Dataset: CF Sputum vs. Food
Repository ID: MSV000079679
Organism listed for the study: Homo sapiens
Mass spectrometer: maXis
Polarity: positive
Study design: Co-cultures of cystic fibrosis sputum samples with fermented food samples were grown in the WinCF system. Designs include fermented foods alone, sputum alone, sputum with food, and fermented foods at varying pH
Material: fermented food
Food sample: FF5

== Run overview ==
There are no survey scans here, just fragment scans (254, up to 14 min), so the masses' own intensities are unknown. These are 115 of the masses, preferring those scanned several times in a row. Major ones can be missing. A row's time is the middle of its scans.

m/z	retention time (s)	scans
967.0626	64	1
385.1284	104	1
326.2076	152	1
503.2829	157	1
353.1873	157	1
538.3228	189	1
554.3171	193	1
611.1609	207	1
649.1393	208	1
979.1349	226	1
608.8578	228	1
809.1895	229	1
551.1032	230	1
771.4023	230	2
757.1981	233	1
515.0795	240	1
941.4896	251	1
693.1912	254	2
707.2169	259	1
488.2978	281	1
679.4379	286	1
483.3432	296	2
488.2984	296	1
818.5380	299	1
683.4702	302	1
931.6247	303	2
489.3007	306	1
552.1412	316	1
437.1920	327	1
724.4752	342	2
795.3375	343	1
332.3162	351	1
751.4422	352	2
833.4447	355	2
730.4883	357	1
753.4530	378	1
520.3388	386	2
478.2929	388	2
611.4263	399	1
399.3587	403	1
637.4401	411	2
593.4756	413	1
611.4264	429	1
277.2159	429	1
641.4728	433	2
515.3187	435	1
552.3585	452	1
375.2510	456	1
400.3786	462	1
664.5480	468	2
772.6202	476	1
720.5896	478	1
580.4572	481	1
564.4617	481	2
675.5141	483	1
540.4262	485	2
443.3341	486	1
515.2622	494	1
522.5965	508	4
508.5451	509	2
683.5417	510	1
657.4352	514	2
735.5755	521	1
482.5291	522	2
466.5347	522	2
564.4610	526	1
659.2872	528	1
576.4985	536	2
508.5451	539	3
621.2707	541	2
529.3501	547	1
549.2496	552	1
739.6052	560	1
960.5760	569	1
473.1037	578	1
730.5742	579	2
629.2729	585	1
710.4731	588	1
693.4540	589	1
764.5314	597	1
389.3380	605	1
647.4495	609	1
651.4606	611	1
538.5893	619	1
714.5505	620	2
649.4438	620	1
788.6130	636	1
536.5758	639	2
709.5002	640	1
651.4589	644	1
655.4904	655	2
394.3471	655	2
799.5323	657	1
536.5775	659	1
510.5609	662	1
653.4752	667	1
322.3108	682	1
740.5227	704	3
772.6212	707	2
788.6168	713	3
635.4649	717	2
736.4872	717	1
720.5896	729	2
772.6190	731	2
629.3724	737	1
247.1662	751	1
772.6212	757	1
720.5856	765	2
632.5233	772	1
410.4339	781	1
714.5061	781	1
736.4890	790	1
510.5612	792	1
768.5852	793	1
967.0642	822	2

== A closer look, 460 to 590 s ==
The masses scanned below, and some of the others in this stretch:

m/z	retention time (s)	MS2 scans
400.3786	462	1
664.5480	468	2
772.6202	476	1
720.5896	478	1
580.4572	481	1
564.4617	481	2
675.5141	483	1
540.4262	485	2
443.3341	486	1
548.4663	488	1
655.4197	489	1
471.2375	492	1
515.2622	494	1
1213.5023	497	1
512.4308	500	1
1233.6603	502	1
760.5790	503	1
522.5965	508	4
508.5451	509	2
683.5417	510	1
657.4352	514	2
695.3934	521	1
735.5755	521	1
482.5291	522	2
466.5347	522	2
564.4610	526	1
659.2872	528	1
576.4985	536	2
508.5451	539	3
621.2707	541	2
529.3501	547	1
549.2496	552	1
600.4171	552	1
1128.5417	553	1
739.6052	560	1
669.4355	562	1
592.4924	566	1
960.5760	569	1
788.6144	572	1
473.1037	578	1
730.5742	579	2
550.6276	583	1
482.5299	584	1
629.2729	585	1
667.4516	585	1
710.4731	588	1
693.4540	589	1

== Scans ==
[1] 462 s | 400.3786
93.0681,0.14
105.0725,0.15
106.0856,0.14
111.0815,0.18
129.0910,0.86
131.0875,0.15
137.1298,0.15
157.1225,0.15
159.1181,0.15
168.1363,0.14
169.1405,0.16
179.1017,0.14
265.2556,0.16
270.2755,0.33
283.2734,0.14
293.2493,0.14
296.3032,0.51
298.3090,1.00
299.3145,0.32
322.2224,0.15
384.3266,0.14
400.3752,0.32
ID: Best ion formula, uncertain: C24H50NO3+. Much of the strong signal is not assigned to this ion.

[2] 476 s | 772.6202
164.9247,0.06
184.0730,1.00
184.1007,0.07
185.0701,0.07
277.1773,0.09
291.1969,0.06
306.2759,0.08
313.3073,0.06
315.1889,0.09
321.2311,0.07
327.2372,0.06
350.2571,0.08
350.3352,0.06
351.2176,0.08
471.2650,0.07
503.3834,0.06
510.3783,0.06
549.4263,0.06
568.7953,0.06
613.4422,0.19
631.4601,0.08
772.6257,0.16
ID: [M+H]+ of PC O-36:2, C44H86NO7P (rule-based lipid annotation).
Peak formulas, by exact mass:
  772.6257 = precursor
  549.4263 = C30H62O6P+
  291.1969 = C18H27O3+
  184.0730 = C5H15NO4P+

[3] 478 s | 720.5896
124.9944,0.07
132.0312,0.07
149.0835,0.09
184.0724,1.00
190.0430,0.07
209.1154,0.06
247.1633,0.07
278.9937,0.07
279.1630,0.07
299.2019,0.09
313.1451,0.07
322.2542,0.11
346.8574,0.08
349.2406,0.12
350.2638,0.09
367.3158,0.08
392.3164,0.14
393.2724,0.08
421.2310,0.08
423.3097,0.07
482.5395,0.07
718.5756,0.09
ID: Lipid: PC O-32:0 (C40H82NO7P, [M+H]+).
Peak formulas, by exact mass:
  392.3164 = C24H42NO3+
  322.2542 = C23H32N+
  299.2019 = C20H27O2+

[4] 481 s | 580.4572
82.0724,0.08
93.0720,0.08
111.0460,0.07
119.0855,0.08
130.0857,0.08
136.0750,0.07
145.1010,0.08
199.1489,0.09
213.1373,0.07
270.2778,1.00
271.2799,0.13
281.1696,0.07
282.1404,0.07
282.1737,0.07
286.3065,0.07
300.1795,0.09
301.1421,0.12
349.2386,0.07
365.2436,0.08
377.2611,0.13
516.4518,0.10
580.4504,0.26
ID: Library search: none. No confident formula. By mass alone: 145.1010 C11H13+, 119.0855 C9H11+.

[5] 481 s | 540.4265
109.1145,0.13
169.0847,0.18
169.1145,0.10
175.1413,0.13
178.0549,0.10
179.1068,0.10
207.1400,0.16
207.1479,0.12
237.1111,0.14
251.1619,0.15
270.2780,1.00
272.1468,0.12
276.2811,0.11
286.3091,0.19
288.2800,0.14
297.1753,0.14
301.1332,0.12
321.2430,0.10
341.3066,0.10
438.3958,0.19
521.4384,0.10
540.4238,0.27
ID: Best ion formula, uncertain: C31H58NO6+. A better scan would help confirm this.

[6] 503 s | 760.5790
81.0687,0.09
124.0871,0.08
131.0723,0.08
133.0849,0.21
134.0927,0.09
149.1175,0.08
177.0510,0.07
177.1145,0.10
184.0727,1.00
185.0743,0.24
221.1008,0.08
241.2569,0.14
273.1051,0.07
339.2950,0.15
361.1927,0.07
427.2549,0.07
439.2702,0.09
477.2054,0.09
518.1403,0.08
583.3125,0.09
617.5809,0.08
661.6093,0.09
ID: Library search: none. No confident formula. By mass alone: 149.1175 C7H17O3+, 124.0871 C6H10N3+.

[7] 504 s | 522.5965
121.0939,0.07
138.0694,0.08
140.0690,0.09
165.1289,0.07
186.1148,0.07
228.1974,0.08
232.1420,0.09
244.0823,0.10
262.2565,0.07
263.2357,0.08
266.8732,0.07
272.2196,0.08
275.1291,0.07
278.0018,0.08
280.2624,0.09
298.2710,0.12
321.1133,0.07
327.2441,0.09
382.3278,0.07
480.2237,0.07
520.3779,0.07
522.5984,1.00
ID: Best ion formula, uncertain: C36H76N+.

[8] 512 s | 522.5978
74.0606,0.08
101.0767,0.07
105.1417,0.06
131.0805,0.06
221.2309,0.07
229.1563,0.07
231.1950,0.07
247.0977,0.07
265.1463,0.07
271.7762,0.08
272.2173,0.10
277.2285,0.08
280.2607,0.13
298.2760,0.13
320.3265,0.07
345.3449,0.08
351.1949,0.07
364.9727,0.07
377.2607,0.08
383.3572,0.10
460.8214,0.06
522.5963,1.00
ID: Best ion formula, uncertain: C36H76N+.

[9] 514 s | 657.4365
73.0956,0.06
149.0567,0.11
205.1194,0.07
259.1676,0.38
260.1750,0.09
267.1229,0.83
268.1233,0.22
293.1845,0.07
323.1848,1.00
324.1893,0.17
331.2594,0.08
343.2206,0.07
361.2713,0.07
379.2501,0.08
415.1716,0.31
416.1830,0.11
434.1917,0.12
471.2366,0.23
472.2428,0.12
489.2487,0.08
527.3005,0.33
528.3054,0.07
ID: [M+H]+ of C39H60O8; best candidate, uncertain: CC(C)(C)c1cc(CCC(=O)OCC(CO)(CO)COC(=O)CCc2cc(C(C)(C)C)c(O)c(C(C)(C)C)c2)cc(C(C)(C)C)c1O. Class: Benzene and substituted derivatives. A better scan would help confirm this.
Peak formulas, by exact mass:
  527.3005 = C31H43O7+
  489.2487 = C27H37O8+
  471.2366 = C27H35O7+
  416.1830 = C23H28O7+•
  379.2501 = C22H35O5+
  323.1848 = C18H27O5+
  267.1229 = C14H19O5+
Chance of each structure for C39H60O8 [M+H]+:
  CC(C)(C)c1cc(CCC(=O)OCC(CO)(CO)COC(=O)CCc2cc(C(C)(C)C)c(O)c(C(C)(C)C)c2)cc(C(C)(C)C)c1O 59%
  CC(C)(C)c1cc(CCC(=O)OCC(C)(COC(=O)CCc2cc(C(C)(C)C)c(O)c(C(C)(C)C)c2)C(O)O)cc(C(C)(C)C)c1O 5%
  not listed 36%

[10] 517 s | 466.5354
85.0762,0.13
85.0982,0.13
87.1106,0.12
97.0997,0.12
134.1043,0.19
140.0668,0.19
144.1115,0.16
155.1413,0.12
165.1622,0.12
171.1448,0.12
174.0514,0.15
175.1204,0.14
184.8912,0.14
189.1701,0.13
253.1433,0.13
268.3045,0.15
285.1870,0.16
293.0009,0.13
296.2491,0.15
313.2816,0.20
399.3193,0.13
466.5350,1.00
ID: Best ion formula, uncertain: C32H68N+. A better scan would help confirm this. Much of the strong signal is not assigned to this ion.

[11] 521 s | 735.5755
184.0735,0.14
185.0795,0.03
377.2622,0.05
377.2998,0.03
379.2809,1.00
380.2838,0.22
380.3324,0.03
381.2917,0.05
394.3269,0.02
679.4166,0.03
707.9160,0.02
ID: Best ion formula, uncertain: C42H80NaO8+.
Peak formulas, by exact mass:
  379.2809 = C21H40NaO4+

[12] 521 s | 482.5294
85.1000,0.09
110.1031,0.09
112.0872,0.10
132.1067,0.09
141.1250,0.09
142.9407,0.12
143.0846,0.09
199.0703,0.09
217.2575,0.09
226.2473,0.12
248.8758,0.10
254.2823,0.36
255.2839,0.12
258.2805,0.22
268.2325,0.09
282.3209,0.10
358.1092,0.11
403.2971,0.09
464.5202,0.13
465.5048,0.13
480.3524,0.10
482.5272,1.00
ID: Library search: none. No confident formula. Mass differences fit NH3 to 465.5048, H2O to 464.5202. By mass alone: 112.0872 C5H10N3+.

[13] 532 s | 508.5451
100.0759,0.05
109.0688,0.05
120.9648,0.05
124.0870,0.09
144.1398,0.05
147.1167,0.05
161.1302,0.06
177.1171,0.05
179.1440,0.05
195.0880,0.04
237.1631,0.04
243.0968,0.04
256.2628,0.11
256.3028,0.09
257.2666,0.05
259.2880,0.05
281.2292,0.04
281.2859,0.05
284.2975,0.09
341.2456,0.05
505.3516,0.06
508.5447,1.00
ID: Best ion formula, uncertain: C34H70NO+.

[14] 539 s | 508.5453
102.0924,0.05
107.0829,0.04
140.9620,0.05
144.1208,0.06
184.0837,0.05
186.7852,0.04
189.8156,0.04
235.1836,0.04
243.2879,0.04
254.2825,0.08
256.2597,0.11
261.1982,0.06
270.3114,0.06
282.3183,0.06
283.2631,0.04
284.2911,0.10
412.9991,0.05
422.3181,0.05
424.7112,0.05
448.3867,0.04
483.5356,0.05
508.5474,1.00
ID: Best ion formula, uncertain: C34H70NO+. A better scan would help confirm this.

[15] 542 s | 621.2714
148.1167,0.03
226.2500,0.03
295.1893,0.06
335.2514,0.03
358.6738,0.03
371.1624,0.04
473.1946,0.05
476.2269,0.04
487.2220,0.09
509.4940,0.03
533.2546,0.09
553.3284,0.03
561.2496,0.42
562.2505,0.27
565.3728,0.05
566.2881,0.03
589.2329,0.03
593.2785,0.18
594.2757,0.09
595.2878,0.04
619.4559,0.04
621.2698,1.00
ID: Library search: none. No confident formula. Mass differences fit CO to 593.2785, C2H4O2 to 561.2496.

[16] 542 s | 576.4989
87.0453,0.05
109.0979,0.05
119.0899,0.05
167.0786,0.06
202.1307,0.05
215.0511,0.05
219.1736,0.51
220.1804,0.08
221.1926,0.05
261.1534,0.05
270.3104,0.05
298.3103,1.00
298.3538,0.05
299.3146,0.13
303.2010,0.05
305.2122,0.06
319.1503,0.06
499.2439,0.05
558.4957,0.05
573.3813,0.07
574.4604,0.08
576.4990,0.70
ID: The ion is C36H66NO4+.
Peak formulas, by exact mass:
  576.4990 = precursor
  305.2122 = C19H29O3+
  298.3103 = C19H40NO+

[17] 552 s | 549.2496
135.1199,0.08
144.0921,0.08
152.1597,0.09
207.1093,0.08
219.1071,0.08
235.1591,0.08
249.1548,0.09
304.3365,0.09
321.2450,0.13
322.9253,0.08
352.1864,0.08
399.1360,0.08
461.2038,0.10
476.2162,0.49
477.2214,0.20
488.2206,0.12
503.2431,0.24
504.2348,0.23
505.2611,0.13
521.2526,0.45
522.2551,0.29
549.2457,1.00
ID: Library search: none. No confident formula. Mass differences fit CO2 to 505.2611, CH2O2 to 503.2431.

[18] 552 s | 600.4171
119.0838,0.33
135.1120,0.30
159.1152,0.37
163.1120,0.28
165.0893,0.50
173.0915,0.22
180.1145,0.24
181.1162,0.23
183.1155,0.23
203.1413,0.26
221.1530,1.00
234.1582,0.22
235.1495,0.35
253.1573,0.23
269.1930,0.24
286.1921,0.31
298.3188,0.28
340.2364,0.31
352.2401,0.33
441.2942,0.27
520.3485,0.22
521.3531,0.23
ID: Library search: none. No confident formula. By mass alone: 173.0915 C7H13N2O3+, 163.1120 C11H15O+.

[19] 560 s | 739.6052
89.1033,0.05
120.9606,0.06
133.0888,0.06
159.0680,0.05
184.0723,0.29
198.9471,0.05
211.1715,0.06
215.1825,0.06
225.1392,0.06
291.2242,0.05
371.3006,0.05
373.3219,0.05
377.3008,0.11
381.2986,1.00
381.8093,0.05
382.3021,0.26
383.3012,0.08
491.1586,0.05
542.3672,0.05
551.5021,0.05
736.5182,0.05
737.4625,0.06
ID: Best ion formula, uncertain: C42H84NaO8+. The call may need more than this one scan.
Peak formulas, by exact mass:
  381.2986 = C21H42NaO4+

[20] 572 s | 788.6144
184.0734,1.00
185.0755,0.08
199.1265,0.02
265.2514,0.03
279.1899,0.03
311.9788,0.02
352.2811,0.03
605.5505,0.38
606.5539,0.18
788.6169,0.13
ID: Fragments are those of a phosphatidylcholine. Mass fits PC 36:1, C44H86NO8P, as [M+H]+.
Peak formulas, by exact mass:
  788.6169 = precursor
  605.5505 = C39H73O4+
  184.0734 = C5H15NO4P+

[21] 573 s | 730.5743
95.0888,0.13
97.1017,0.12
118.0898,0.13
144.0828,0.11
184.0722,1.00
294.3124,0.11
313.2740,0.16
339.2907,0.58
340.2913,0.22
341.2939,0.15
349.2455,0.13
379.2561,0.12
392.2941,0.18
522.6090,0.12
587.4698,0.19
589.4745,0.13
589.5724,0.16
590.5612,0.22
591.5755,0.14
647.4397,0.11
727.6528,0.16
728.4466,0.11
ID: Best ion formula, uncertain: C41H81NO7P+.

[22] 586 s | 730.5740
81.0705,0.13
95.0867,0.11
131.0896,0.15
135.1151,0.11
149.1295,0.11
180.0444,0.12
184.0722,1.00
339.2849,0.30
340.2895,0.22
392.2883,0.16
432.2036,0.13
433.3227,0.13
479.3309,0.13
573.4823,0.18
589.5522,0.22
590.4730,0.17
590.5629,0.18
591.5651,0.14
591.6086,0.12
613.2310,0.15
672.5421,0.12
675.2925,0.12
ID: Level 4: C41H81NO7P+.
Peak formulas, by exact mass:
  591.6086 = C40H79O2+
  590.5629 = C35H77NO3P+
  95.0867 = C7H11+
  81.0705 = C6H9+

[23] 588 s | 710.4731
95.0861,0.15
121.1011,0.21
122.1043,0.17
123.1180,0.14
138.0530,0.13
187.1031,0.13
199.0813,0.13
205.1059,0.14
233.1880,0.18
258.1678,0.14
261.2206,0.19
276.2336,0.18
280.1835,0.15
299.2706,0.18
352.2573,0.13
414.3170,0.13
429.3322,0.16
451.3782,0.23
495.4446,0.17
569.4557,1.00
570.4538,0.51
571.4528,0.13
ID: phosphatidylethanolamine; PE 34:5; C39H68NO8P; [M+H]+. Sum composition; the individual chains are not resolved.
Peak formulas, by exact mass:
  570.4538 = C36H60NO4+
  495.4446 = C34H57NO+•
  451.3782 = C28H51O4+
  276.2336 = C18H30NO+
  261.2206 = C18H29O+
  123.1180 = C9H15+
  121.1011 = C9H13+
  95.0861 = C7H11+

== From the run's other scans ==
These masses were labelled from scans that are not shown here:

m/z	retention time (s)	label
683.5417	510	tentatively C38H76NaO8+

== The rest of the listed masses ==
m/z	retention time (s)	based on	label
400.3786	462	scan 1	tentatively C24H50NO3+ (the spectrum may be mixed)
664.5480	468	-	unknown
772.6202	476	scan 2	PC O-36:2, C44H86NO7P [M+H]+
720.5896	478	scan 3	PC O-32:0, C40H82NO7P [M+H]+
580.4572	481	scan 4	unknown
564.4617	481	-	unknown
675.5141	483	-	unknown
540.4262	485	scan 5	tentatively C31H58NO6+
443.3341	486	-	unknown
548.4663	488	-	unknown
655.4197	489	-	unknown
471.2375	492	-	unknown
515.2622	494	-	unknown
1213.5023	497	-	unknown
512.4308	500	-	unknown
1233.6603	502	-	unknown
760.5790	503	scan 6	unknown
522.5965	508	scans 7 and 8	tentatively C36H76N+
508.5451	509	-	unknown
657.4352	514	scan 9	tentatively CC(C)(C)c1cc(CCC(=O)OCC(CO)(CO)COC(=O)CCc2cc(C(C)(C)C)c(O)c(C(C)(C)C)c2)cc(C(C)(C)C)c1O, C39H60O8 [M+H]+, usually a lab contaminant
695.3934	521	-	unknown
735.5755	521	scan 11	tentatively C42H80NaO8+
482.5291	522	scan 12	unknown
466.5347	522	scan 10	tentatively C32H68N+ (the spectrum may be mixed)
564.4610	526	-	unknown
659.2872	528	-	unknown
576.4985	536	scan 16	C36H66NO4+
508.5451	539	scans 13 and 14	tentatively C34H70NO+
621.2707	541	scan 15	unknown
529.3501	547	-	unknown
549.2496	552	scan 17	unknown
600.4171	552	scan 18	unknown
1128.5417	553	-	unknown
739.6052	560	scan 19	tentatively C42H84NaO8+
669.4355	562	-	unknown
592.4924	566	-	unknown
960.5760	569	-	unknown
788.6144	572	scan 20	PC 36:1, C44H86NO8P [M+H]+
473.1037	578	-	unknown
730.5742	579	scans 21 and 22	tentatively C41H81NO7P+
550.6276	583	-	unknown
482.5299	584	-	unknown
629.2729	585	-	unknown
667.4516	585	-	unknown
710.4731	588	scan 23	PE 34:5, C39H68NO8P [M+H]+
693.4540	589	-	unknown